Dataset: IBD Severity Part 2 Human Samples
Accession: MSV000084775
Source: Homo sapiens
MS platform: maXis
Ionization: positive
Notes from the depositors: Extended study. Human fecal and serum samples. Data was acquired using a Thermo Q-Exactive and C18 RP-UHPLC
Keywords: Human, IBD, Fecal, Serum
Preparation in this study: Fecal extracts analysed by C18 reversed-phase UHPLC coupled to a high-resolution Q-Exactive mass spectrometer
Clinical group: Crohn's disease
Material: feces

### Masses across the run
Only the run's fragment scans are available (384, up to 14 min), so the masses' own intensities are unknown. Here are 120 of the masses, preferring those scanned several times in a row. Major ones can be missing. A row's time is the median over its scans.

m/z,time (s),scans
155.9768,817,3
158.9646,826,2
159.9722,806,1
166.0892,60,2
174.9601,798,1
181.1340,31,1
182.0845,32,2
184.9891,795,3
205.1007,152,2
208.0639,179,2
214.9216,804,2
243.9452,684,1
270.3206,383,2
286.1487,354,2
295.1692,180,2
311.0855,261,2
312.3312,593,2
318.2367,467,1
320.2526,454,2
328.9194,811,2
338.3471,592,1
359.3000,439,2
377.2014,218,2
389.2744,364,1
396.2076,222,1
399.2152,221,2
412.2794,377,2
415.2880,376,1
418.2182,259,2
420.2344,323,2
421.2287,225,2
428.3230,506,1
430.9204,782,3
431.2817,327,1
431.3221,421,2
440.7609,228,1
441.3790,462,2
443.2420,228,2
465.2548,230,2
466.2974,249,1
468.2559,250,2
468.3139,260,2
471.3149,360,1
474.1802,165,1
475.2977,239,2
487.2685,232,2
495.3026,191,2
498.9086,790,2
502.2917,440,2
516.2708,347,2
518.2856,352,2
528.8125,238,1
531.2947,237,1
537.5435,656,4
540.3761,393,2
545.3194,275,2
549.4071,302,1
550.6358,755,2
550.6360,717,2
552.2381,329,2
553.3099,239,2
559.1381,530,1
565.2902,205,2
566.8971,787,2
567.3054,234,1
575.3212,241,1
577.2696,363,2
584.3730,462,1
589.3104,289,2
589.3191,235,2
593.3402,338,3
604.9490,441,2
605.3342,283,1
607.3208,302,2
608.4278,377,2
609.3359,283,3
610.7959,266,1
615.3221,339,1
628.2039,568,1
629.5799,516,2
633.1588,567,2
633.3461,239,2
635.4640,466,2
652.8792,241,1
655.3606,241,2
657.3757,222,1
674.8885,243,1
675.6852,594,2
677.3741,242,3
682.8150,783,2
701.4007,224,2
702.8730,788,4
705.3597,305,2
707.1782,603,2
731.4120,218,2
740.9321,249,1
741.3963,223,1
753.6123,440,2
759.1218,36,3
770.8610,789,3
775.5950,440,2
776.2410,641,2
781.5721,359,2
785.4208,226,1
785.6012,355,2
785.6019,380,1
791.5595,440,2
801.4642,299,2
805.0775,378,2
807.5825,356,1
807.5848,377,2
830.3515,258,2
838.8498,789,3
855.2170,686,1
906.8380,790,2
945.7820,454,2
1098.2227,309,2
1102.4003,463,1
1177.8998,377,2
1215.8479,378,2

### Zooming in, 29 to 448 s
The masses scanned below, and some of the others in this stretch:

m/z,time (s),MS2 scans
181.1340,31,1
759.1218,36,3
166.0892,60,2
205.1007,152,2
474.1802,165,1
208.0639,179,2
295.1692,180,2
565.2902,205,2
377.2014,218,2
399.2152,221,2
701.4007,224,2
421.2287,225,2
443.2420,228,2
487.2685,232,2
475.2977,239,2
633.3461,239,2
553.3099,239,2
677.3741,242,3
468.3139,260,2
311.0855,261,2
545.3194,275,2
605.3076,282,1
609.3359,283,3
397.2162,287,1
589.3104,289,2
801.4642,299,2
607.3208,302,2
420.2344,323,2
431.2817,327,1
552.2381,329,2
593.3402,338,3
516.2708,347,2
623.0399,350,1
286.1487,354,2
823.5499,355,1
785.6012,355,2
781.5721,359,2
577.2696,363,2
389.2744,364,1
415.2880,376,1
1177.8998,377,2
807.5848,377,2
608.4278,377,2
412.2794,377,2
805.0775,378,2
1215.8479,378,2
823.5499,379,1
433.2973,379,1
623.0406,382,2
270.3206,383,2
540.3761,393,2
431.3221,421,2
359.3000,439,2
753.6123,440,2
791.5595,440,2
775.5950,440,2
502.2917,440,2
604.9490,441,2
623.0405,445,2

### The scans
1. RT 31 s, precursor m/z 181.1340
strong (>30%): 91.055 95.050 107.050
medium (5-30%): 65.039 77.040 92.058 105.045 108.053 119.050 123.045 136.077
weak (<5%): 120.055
Ion C10H17N2O+, likely [M+H]+ of C10H16N2O; structure open.
Peak formulas, by exact mass:
- 107.050: C7H7O+ loss of C3H10N2
- 95.050: C6H7O+ loss of C4H10N2
- 91.055: C7H7+ loss of C3H10N2O
- 77.040: C6H5+
- 65.039: C5H5+

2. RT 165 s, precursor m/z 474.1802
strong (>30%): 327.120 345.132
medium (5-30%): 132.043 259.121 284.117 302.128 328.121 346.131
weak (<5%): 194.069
Likely Folinic acid, Nc1nc(=O)c2c([nH]1)NCC(CNc1ccc(C(=O)NC(CCC(=O)O)C(=O)O)cc1)N2C=O (C20H23N7O7, [M+H]+). Likely class: Carboxylic acids and derivatives.
Ranked candidates for C20H23N7O7 [M+H]+:
- Folinic acid, Nc1nc(=O)c2c([nH]1)NCC(CNc1ccc(C(=O)NC(CCC(=O)O)C(=O)O)cc1)N2C=O (0.74)
- CN1C(=O)c2nc(N)nc(=O)n2CC1CNc1ccc(C(=O)NC(CCC(=O)O)C(=O)O)cc1 (0.05)
- 10-Formyltetrahydrofolate, Nc1nc2c(c(=O)[nH]1)NC(CN(C=O)c1ccc(C(=O)NC(CCC(=O)O)C(=O)O)cc1)CN2 (0.03)
- not listed (0.18)
Peak formulas, by exact mass:
- 194.069: C12H8N3+
- 132.043: C8H6NO+

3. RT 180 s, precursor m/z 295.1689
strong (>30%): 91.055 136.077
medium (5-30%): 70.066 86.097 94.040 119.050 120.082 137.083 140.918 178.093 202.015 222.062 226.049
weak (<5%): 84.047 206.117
H-Tyr-Leu-OH, CC(C)CC(NC(=O)C(N)Cc1ccc(O)cc1)C(=O)O or a close isomer (C15H22N2O4, [M+H]+). Likely class: Carboxylic acids and derivatives.
Ranked candidates for C15H22N2O4 [M+H]+:
- H-Tyr-Leu-OH, CC(C)CC(NC(=O)C(N)Cc1ccc(O)cc1)C(=O)O (0.39)
- H-Tyr-Ile-OH, CCC(C)C(NC(=O)C(N)Cc1ccc(O)cc1)C(=O)O (0.09)
- not listed (0.52)
Peak formulas, by exact mass:
- 206.117: C12H16NO2+ loss of C3H7NO2
- 136.077: C8H10NO+
- 119.050: C8H7O+
- 91.055: C7H7+
- 86.097: C5H12N+
- 70.066: C4H8N+

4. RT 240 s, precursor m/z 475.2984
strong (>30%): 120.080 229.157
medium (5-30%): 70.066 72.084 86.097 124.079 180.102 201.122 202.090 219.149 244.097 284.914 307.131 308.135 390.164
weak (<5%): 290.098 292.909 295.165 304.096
Ion C25H39N4O5+, likely [M+H]+ of C25H38N4O5; structure open.
Ranked candidates for C25H38N4O5 [M+H]+:
- CCC(C)C(NC(=O)C1CCCN1C(=O)C(Cc1ccccc1)NC(=O)C(N)C(C)C)C(=O)O (in silico) (0.08)
- CC(C)CC(NC(=O)C1CCCN1C(=O)C(Cc1ccccc1)NC(=O)C(N)C(C)C)C(=O)O (in silico) (0.07)
- not listed (0.85)
Peak formulas, by exact mass:
- 307.131: C15H19N2O5+
- 290.098: C15H16NO5+
- 244.097: C14H14NO3+
- 229.157: C16H21O+
- 219.149: C13H19N2O+
- 201.122: C9H17N2O3+
- 180.102: C10H14NO2+
- 120.080: C8H10N+
- 86.097: C5H12N+
- 70.066: C4H8N+

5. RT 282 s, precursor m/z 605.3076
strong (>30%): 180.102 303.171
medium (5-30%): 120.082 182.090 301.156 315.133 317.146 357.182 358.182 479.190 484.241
Ion C33H41N4O7+, likely [M+H]+ of C33H40N4O7; structure open. Likely class: Tetrapyrroles and derivatives.
Peak formulas, by exact mass:
- 182.090: C8H12N3O2+
- 180.102: C10H14NO2+
- 120.082: C8H10N+

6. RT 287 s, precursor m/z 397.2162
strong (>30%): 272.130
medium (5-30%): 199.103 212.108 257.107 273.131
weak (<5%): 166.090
Ion formula C23H29N2O4+; adduct and structure open.
Peak formulas, by exact mass:
- 272.130: C16H18NO3+

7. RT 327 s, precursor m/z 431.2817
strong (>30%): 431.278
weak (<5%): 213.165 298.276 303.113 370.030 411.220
Best ion formula, uncertain: C24H40NaO5+. Another ion of the same compound would help confirm this.

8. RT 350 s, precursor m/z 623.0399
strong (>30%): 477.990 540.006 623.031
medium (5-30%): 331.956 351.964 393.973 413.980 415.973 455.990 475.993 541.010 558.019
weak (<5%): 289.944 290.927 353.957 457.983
Likely inorganic or metal-containing ion. This scan alone may not settle the call.

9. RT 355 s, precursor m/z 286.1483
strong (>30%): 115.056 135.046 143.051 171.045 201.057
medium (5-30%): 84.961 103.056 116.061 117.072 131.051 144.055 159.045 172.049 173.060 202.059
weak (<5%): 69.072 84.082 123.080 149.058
Ion formula C17H20NO3+; adduct and structure open.

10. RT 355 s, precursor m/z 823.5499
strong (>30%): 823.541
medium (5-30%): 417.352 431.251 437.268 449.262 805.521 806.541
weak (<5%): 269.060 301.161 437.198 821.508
Best ion formula, uncertain: C48H80KO8+. Another ion of the same compound would help confirm this.

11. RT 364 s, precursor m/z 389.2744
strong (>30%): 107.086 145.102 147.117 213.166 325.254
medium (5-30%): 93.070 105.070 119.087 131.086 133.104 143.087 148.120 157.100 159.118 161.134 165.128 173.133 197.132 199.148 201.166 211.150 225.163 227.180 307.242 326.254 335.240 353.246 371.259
Tentatively 3,12-Diketocholanic acid, CC(CCC(=O)O)C1CCC2C3CCC4CC(=O)CCC4(C)C3CC(=O)C12C (C24H36O4, [M+H]+). Likely class: Steroids and steroid derivatives.
Ranked candidates for C24H36O4 [M+H]+:
- 3,12-Diketocholanic acid, CC(CCC(=O)O)C1CCC2C3CCC4CC(=O)CCC4(C)C3CC(=O)C12C (0.66)
- 7,12-Dioxo-5beta-cholan-24-oic acid, CC(CCC(=O)O)C1CCC2C3C(=O)CC4CCCCC4(C)C3CC(=O)C12C (0.03)
- not listed (0.31)
Peak formulas, by exact mass:
- 371.259: C24H35O3+ loss of H2O
- 353.246: C24H33O2+ loss of 2 H2O
- 325.254: C23H33O+ loss of CH2O2 + H2O
- 307.242: C23H31+
- 227.180: C17H23+
- 225.163: C17H21+
- 199.148: C15H19+
- 197.132: C15H17+
- 173.133: C13H17+
- 165.128: C11H17O+
- 159.118: C12H15+
- 157.100: C12H13+
- 147.117: C11H15+
- 131.086: C10H11+
- 119.087: C9H11+
- 107.086: C8H11+
- 105.070: C8H9+
- 93.070: C7H9+

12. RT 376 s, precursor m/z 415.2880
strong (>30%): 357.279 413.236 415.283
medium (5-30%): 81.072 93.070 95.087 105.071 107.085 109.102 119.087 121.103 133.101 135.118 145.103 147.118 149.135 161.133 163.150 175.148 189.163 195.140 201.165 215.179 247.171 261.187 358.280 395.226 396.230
Ion formula C24H40NaO4+; adduct and structure open. This scan alone may not settle the call.

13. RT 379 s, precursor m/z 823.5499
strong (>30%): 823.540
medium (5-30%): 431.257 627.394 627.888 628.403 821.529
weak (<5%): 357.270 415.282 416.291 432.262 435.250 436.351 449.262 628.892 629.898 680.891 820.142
Ion formula C48H80KO8+; adduct and structure open. Another ion of the same compound would help confirm this.
Peak formulas, by exact mass:
- 823.540: C48H80KO8+ precursor
- 627.394: C36H60KO6+

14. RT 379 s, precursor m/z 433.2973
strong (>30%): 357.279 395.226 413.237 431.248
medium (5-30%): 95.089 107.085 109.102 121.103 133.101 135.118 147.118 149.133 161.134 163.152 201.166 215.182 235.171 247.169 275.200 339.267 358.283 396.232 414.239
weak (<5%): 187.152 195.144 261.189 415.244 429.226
Best ion formula, uncertain: C24H42NaO5+. Another ion of the same compound would help confirm this. Some main peaks are unassigned, so the spectrum may be mixed.

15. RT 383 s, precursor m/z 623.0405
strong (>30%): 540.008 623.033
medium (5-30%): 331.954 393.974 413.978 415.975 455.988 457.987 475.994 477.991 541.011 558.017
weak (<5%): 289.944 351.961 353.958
Likely inorganic or metal-containing ion. This scan alone may not settle the call.

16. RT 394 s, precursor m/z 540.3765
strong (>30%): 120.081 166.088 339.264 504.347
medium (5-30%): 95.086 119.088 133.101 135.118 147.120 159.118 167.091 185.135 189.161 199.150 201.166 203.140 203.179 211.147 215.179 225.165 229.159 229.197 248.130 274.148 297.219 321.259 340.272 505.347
Likely Phe-DCA, CC(CCC(=O)NC(Cc1ccccc1)C(=O)O)C1CCC2C3CCC4CC(O)CCC4(C)C3CC(O)C12C (C33H49NO5, [M+H]+).
Ranked candidates for C33H49NO5 [M+H]+:
- Phe-DCA, CC(CCC(=O)NC(Cc1ccccc1)C(=O)O)C1CCC2C3CCC4CC(O)CCC4(C)C3CC(O)C12C (0.71)
- Phenylalanine conjugated chenodeoxycholic acid, CC(CCC(=O)NC(Cc1ccccc1)C(=O)O)C1CCC2C3C(O)CC4CC(O)CCC4(C)C3CCC12C (0.04)
- not listed (0.25)
Peak formulas, by exact mass:
- 504.347: C33H46NO3+ loss of 2 H2O
- 339.264: C24H35O+
- 297.219: C21H29O+
- 229.159: C16H21O+
- 225.165: C17H21+
- 215.179: C16H23+
- 211.147: C16H19+
- 203.179: C15H23+
- 203.140: C14H19O+
- 189.161: C14H21+
- 159.118: C12H15+
- 133.101: C10H13+
- 120.081: C8H10N+ phenylalanine immonium
- 95.086: C7H11+

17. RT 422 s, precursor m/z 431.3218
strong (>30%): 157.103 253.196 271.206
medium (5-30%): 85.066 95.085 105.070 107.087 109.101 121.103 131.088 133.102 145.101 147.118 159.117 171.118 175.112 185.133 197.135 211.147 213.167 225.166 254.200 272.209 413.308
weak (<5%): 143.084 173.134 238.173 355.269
Best ion formula, uncertain: C27H43O4+. This scan alone may not settle the call.
Peak formulas, by exact mass:
- 271.206: C19H27O+
- 253.196: C19H25+
- 211.147: C16H19+
- 185.133: C14H17+
- 175.112: C12H15O+
- 159.117: C12H15+
- 147.118: C11H15+
- 145.101: C11H13+
- 143.084: C11H11+
- 133.102: C10H13+
- 109.101: C8H13+
- 107.087: C8H11+
- 105.070: C8H9+
- 95.085: C7H11+
- 85.066: C5H9O+

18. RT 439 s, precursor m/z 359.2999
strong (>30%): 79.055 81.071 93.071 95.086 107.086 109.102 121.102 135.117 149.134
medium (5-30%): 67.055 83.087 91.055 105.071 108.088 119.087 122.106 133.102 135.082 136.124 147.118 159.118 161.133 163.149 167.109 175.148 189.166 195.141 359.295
Best ion formula, uncertain: C24H39O2+.
Peak formulas, by exact mass:
- 359.295: C24H39O2+ precursor
- 175.148: C13H19+
- 163.149: C12H19+
- 161.133: C12H17+
- 147.118: C11H15+
- 135.117: C10H15+
- 133.102: C10H13+
- 121.102: C9H13+
- 119.087: C9H11+
- 109.102: C8H13+
- 107.086: C8H11+
- 95.086: C7H11+
- 93.071: C7H9+
- 91.055: C7H7+
- 83.087: C6H11+
- 81.071: C6H9+
- 79.055: C6H7+
- 67.055: C5H7+

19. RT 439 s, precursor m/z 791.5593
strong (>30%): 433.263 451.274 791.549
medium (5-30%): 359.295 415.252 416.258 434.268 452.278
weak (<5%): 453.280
Best ion formula, uncertain: C48H80KO6+. Another ion of the same compound would help confirm this.

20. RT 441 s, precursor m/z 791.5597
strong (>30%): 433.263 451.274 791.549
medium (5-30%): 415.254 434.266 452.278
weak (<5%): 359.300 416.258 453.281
Best ion formula, uncertain: C48H80KO6+. Another ion of the same compound would help confirm this.
Peak formulas, by exact mass:
- 791.549: C48H80KO6+ precursor
- 451.274: C24H44KO5+
- 415.254: C24H40KO3+

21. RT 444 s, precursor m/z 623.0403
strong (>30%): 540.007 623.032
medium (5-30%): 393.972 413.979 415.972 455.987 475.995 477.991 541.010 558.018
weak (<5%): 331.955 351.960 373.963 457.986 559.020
Likely inorganic or metal-containing ion. This scan alone may not settle the call.

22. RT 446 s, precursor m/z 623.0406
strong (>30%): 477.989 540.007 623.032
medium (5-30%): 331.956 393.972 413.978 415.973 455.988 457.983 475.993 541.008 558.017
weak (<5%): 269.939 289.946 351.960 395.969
Likely inorganic or metal-containing ion. This scan alone may not settle the call.

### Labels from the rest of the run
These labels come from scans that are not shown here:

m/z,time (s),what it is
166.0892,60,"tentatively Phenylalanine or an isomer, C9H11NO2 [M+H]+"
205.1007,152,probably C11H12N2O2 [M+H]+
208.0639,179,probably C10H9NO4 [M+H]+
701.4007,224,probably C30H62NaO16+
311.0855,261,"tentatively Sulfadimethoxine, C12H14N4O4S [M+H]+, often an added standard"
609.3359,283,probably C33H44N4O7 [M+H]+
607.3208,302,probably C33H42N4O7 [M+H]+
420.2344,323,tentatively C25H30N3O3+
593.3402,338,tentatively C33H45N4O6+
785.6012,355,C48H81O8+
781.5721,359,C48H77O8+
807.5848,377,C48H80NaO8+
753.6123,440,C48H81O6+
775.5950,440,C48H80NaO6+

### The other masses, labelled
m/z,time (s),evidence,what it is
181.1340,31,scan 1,probably C10H16N2O [M+H]+
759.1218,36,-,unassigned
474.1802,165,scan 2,"likely Folinic acid, C20H23N7O7 [M+H]+"
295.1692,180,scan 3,"H-Tyr-Leu-OH or an isomer, C15H22N2O4 [M+H]+"
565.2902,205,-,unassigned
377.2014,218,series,"likely a PEG-type polymer or detergent, one of a series 44.026 Da apart in neutral mass"
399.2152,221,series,"likely a PEG-type polymer or detergent, one of a series 44.026 Da apart in neutral mass"
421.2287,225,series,"likely a PEG-type polymer or detergent, one of a series 44.026 Da apart in neutral mass"
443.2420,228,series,"likely a PEG-type polymer or detergent, one of a series 44.026 Da apart in neutral mass"
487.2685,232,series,"likely a PEG-type polymer or detergent, one of a series 44.026 Da apart in neutral mass"
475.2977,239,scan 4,probably C25H38N4O5 [M+H]+
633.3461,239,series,"likely a PEG-type polymer or detergent, one of a series 44.026 Da apart in neutral mass"
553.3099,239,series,"likely a PEG-type polymer or detergent, one of a series 44.026 Da apart in neutral mass"
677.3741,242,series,"likely a PEG-type polymer or detergent, one of a series 44.026 Da apart in neutral mass"
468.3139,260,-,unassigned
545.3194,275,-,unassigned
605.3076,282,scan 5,probably C33H40N4O7 [M+H]+
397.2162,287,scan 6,C23H29N2O4+
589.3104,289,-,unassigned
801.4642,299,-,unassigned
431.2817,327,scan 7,tentatively C24H40NaO5+
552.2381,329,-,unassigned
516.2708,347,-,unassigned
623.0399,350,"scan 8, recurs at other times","probably an inorganic or metal-containing ion (perhaps background, or a peak's tail)"
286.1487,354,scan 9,probably C17H20NO3+
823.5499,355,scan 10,tentatively C48H80KO8+
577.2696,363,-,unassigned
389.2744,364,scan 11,"tentatively 3,12-Diketocholanic acid, C24H36O4 [M+H]+"
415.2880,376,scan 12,probably C24H40NaO4+
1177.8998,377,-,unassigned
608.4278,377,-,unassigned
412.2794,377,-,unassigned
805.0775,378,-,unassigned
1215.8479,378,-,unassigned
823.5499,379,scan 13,probably C48H80KO8+
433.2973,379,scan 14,tentatively C24H42NaO5+ (the spectrum may be mixed)
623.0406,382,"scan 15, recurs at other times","probably an inorganic or metal-containing ion (perhaps background, or a peak's tail)"
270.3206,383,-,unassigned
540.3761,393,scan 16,"likely Phe-DCA, C33H49NO5 [M+H]+"
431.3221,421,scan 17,tentatively C27H43O4+
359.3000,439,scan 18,tentatively C24H39O2+
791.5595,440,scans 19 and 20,tentatively C48H80KO6+
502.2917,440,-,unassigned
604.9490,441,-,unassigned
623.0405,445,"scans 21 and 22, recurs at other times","probably an inorganic or metal-containing ion (perhaps background, or a peak's tail)"